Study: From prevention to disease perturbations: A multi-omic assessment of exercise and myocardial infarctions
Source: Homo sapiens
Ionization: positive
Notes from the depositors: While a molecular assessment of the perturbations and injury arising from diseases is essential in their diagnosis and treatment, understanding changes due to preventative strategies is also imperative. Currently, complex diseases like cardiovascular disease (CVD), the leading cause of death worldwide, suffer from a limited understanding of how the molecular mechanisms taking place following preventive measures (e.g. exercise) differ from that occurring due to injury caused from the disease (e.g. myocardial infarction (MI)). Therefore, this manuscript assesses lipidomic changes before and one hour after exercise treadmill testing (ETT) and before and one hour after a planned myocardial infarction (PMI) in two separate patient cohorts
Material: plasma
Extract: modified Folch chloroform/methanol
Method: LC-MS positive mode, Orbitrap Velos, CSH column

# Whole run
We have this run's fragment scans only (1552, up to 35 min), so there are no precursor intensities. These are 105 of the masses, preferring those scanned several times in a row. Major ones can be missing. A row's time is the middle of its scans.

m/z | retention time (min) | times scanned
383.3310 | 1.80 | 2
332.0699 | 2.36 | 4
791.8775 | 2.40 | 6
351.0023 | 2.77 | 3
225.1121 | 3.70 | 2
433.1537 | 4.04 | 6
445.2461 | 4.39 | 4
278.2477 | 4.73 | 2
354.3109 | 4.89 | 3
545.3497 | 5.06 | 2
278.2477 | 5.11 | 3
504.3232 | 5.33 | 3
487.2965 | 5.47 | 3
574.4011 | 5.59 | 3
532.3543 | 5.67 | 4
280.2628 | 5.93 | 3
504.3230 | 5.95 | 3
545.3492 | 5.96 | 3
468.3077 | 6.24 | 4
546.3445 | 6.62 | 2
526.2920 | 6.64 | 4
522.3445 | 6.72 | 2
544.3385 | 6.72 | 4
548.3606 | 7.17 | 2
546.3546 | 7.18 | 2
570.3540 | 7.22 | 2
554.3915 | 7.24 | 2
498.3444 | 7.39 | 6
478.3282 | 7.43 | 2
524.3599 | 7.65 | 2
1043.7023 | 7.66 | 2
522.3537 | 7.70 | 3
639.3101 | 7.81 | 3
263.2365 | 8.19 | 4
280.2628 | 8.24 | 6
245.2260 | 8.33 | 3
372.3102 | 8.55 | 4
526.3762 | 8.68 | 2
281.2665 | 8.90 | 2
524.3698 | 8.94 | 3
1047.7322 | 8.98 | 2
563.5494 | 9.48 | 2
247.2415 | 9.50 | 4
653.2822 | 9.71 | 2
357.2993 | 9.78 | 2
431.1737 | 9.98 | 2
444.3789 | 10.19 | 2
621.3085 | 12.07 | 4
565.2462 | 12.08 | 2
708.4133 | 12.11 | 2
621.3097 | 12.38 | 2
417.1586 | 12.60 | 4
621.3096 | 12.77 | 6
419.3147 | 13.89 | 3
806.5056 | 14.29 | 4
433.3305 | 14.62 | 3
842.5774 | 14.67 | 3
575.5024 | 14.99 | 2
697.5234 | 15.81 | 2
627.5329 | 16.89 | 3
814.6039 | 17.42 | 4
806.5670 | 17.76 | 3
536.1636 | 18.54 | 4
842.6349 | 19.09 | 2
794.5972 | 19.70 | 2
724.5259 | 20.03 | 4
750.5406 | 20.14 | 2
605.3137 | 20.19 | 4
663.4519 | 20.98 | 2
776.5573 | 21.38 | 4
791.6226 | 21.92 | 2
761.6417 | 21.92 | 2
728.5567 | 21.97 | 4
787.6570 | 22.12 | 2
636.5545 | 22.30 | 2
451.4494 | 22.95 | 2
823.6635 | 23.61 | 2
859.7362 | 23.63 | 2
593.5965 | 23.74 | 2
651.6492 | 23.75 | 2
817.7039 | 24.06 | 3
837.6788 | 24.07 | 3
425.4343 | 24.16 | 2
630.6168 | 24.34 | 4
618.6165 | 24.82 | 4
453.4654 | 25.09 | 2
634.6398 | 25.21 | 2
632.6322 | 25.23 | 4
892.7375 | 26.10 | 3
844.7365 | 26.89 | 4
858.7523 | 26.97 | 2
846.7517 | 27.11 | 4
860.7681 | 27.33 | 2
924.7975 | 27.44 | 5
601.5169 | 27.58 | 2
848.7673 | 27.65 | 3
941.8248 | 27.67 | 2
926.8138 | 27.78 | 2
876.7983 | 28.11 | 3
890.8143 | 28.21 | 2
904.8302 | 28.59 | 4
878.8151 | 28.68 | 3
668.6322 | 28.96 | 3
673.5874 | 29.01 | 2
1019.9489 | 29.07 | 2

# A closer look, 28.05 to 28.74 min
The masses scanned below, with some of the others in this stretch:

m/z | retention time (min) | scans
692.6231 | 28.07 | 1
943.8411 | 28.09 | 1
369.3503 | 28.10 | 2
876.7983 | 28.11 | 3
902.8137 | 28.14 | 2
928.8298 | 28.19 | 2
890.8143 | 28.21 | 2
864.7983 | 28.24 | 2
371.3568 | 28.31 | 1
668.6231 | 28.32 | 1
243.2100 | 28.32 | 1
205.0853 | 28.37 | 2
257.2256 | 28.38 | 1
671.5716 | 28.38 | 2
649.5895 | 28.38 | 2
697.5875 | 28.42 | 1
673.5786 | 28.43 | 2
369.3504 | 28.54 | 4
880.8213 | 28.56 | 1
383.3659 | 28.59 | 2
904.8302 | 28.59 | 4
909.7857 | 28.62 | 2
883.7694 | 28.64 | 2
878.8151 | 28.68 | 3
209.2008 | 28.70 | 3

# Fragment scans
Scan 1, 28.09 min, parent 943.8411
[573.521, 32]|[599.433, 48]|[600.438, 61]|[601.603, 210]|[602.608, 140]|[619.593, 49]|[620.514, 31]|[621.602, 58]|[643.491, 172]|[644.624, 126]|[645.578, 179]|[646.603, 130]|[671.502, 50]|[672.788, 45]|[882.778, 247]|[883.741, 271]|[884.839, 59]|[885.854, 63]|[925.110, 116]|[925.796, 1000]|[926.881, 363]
Ion formula probably C59H111N2O6+. Another ion of the same compound would help confirm this. Some main peaks are unassigned, so the spectrum may be mixed.

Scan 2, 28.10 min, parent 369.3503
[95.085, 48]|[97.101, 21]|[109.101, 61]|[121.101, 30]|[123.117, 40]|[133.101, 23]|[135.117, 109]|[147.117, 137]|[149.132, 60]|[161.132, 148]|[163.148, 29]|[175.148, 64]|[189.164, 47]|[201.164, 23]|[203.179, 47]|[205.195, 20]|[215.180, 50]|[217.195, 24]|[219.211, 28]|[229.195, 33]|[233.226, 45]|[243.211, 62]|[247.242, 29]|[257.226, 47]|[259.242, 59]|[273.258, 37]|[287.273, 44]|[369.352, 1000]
Composition C27H45+; not identified further. (p = 1.00).
Peak assignments:
  95.085: C7H11+
  97.101: C7H13+
  109.101: C8H13+
  121.101: C9H13+
  123.117: C9H15+
  133.101: C10H13+
  135.117: C10H15+
  147.117: C11H15+
  149.132: C11H17+
  161.132: C12H17+
  163.148: C12H19+
  175.148: C13H19+
  189.164: C14H21+
  201.164: C15H21+
  203.179: C15H23+
  205.195: C15H25+
  215.180: C16H23+
  217.195: C16H25+
  219.211: C16H27+
  229.195: C17H25+
  233.226: C17H29+
  243.211: C18H27+
  247.242: C18H31+
  257.226: C19H29+
  259.242: C19H31+
  273.258: C20H33+ (loss of C7H12)
  287.273: C21H35+ (loss of C6H10)
  369.352: C27H45+ (precursor)

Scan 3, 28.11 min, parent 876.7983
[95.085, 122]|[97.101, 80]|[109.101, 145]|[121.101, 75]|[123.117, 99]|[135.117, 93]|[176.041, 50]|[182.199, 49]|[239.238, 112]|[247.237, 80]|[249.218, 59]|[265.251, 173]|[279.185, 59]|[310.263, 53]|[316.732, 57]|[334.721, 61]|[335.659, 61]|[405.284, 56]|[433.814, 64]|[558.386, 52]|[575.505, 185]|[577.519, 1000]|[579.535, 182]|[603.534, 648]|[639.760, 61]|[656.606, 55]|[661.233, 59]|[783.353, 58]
Lipid: TG 52:2 (C55H102O6, [M+NH4]+).
Peak assignments:
  95.085: C7H11+
  97.101: C7H13+
  109.101: C8H13+
  121.101: C9H13+
  123.117: C9H15+
  135.117: C10H15+
  575.505: C37H67O4+
  577.519: C37H69O4+
  579.535: C37H71O4+
  603.534: C39H71O4+

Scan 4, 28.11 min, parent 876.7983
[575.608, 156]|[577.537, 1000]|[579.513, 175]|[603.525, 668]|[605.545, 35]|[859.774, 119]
Ion formula probably C55H106NO6+. A better scan would help confirm this.

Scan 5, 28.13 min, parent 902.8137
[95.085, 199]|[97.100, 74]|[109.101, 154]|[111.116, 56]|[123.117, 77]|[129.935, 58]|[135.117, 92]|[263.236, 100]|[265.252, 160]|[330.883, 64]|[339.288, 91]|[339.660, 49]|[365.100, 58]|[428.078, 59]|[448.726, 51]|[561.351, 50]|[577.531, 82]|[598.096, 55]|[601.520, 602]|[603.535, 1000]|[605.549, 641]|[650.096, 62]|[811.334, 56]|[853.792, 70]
Level 3: TG 54:3 | C57H104O6 | [M+NH4]+.
Peak assignments:
  95.085: C7H11+
  109.101: C8H13+
  111.116: C8H15+
  123.117: C9H15+
  135.117: C10H15+
  263.236: C18H31O+
  265.252: C18H33O+
  339.288: C21H39O3+
  601.520: C39H69O4+
  603.535: C39H71O4+
  605.549: C39H73O4+

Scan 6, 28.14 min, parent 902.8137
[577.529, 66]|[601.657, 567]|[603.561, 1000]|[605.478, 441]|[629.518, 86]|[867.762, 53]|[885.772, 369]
Ion formula probably C57H108NO6+. (p = 0.88). Class: Glycerolipids.
Peak assignments:
  603.561: C39H73NO3+•
  605.478: C37H65O6+

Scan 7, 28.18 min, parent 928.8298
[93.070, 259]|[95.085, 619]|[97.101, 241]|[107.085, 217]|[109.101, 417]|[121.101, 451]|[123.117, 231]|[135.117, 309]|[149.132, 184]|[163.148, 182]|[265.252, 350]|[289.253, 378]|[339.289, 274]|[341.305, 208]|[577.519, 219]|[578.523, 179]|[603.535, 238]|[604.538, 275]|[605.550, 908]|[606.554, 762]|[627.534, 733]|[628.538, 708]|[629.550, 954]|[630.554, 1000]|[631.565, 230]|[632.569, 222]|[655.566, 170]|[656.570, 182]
[M+NH4]+ of TG 56:4, C59H106O6 (rule-based lipid annotation).
Peak assignments:
  93.070: C7H9+
  95.085: C7H11+
  97.101: C7H13+
  107.085: C8H11+
  109.101: C8H13+
  121.101: C9H13+
  123.117: C9H15+
  135.117: C10H15+
  149.132: C11H17+
  163.148: C12H19+
  265.252: C18H33O+
  289.253: C20H33O+
  339.289: C21H39O3+
  341.305: C21H41O3+
  577.519: C37H69O4+
  603.535: C39H71O4+
  605.550: C39H73O4+
  627.534: C41H71O4+
  629.550: C41H73O4+
  631.565: C41H75O4+
  655.566: C43H75O4+
  656.570: C43H76O4+•

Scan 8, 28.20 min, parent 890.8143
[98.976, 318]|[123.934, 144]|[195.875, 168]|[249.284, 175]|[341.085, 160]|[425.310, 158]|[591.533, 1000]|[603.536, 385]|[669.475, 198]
Lipid: TG 53:2 (C56H104O6, [M+NH4]+).
Peak assignments:
  591.533: C38H71O4+
  603.536: C39H71O4+

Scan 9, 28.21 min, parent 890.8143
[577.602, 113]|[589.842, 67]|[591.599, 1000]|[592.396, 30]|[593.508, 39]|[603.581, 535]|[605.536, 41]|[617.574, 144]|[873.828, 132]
Composition C56H108NO6+; not identified further. A better scan would help confirm this.

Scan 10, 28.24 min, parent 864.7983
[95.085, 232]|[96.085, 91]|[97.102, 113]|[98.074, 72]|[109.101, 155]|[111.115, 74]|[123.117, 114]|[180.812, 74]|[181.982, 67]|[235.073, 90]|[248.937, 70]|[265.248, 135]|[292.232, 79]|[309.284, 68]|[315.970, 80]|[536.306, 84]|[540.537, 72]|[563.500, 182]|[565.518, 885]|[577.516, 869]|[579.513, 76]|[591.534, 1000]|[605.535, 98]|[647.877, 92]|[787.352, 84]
[M+NH4]+ of TG 51:1, C54H102O6 (rule-based lipid annotation).
Peak assignments:
  95.085: C7H11+
  97.102: C7H13+
  109.101: C8H13+
  123.117: C9H15+
  540.537: C34H70NO3+
  565.518: C36H69O4+
  577.516: C37H69O4+
  591.534: C38H71O4+

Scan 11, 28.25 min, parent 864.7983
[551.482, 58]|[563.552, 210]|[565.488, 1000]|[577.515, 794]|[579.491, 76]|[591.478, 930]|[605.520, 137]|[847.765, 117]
Composition C54H106NO6+; not identified further. A better scan would help confirm this. Some main peaks are unassigned, so the spectrum may be mixed.

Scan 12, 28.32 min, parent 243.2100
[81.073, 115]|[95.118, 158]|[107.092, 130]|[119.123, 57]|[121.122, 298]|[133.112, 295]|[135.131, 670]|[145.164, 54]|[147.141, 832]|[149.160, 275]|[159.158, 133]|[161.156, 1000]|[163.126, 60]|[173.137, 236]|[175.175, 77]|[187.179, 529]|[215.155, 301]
Composition C18H27+; not identified further. A better scan would help confirm this. Some main peaks are unassigned, so the spectrum may be mixed.

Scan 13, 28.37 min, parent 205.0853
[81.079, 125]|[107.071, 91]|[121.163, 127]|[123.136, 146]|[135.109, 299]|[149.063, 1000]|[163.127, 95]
Ion formula probably C12H13O3+. A better scan would help confirm this. Some main peaks are unassigned, so the spectrum may be mixed.

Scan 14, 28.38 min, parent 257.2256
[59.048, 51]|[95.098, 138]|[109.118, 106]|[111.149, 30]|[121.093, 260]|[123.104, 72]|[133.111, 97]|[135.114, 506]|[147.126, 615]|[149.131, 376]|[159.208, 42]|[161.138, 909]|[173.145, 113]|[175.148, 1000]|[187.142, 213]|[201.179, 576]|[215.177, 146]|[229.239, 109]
Ion formula probably C19H29+. Some main peaks are unassigned, so the spectrum may be mixed.

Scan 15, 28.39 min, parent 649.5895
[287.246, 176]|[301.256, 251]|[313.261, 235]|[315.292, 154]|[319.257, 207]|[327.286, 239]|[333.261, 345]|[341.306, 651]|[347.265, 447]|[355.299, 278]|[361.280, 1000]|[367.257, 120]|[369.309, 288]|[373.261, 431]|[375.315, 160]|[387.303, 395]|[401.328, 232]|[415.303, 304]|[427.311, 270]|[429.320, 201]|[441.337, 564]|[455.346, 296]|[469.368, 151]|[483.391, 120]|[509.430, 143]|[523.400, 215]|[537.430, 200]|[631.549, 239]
Ion formula probably C45H77O2+. A better scan would help confirm this. Some main peaks are unassigned, so the spectrum may be mixed.

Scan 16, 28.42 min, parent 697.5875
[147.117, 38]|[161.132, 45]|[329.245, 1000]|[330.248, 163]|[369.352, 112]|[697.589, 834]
Ion C47H78NaO2+, likely [M+Na]+ of C47H78O2; structure open. (p = 0.95).
Peak assignments:
  161.132: C12H17+
  329.245: C20H34NaO2+
  369.352: C27H45+
  697.589: C47H78NaO2+ (precursor)

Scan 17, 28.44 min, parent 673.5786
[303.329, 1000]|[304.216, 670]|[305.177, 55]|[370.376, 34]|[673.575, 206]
Composition C45H76NaO2+; not identified further. What was isolated is the M+2 isotope of that ion.

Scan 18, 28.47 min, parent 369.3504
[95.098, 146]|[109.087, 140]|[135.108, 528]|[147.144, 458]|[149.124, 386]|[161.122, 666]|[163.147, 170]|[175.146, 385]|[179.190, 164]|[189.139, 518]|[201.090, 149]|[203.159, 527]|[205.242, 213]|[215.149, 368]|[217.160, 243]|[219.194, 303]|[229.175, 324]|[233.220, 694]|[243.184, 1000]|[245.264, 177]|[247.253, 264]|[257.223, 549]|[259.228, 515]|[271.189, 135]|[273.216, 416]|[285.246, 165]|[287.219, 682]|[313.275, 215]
Ion formula probably C27H45+. A better scan would help confirm this. Some main peaks are unassigned, so the spectrum may be mixed.

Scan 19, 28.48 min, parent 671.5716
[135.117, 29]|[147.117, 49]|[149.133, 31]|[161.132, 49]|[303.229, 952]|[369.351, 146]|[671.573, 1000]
Level 3: C45H76O2 | [M+Na]+ | CE 18:2 or isomer.
Peak assignments:
  161.132: C12H17+
  303.229: C18H32NaO2+
  369.351: C27H45+
  671.573: C45H76NaO2+ (precursor)

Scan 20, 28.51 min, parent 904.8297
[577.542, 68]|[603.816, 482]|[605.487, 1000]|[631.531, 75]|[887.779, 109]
Ion formula probably C57H110NO6+. Some main peaks are unassigned, so the spectrum may be mixed.

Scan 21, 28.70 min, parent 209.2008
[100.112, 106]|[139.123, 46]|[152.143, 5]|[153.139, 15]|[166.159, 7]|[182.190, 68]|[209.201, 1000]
Ion C13H25N2+, likely [M+H]+ of C13H24N2; structure open. (p = 0.82).
Peak assignments:
  100.112: C6H14N+
  139.123: C8H15N2+ (loss of C5H10)
  152.143: C10H18N+ (loss of C3H7N)
  153.139: C9H17N2+ (loss of C4H8)
  166.159: C11H20N+ (loss of C2H5N)
  182.190: C12H24N+ (loss of HCN)
  209.201: C13H25N2+ (precursor)

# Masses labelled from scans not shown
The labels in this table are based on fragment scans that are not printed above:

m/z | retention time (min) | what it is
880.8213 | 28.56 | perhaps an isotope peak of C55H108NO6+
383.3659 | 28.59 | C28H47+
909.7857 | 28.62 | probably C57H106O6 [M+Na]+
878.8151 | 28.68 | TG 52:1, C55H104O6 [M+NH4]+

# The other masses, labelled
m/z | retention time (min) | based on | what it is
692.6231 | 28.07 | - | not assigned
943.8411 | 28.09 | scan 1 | tentatively C59H111N2O6+ (the spectrum may be mixed)
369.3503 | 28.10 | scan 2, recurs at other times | C27H45+ (perhaps background, or a peak's tail)
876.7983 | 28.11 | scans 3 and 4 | TG 52:2, C55H102O6 [M+NH4]+
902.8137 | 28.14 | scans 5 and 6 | TG 54:3, C57H104O6 [M+NH4]+
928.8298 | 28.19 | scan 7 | TG 56:4, C59H106O6 [M+NH4]+
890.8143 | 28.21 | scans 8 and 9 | TG 53:2, C56H104O6 [M+NH4]+
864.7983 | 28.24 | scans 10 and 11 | TG 51:1, C54H102O6 [M+NH4]+
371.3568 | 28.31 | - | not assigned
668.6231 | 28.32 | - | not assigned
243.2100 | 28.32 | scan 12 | probably C18H27+ (the spectrum may be mixed)
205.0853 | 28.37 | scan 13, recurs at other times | tentatively C12H13O3+ (the spectrum may be mixed) (perhaps background, or a peak's tail)
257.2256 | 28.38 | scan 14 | tentatively C19H29+ (the spectrum may be mixed)
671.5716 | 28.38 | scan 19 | tentatively CE 18:2 or an isomer, C45H76O2 [M+Na]+
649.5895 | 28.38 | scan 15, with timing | probably [M+H]+ of the molecule that gives 671.5716 (tentatively CE 18:2 or an isomer)
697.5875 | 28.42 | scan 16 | probably C47H78O2 [M+Na]+
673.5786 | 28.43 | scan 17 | perhaps an isotope peak of C45H76NaO2+
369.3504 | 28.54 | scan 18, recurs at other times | tentatively C27H45+ (the spectrum may be mixed) (perhaps background, or a peak's tail)
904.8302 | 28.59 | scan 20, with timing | probably [M+NH4]+ of the molecule that gives 909.7857 (C57H106O6)
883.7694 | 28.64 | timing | probably [M+Na]+ of the molecule that gives 878.8151 (TG 52:1)
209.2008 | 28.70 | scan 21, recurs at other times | probably C13H24N2 [M+H]+ (perhaps background, or a peak's tail)

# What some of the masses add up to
- At 28.38 min, 2 masses probably come from one molecule, tentatively CE 18:2 or an isomer (C45H76O2): 671.5716 [M+Na]+ and 649.5895 [M+H]+.
- At 28.62 min, 2 masses probably come from one molecule, C57H106O6: 909.7857 [M+Na]+ and 904.8302 [M+NH4]+.
- At 28.68 min, 2 masses probably come from one molecule, TG 52:1 (C55H104O6): 878.8151 [M+NH4]+ and 883.7694 [M+Na]+.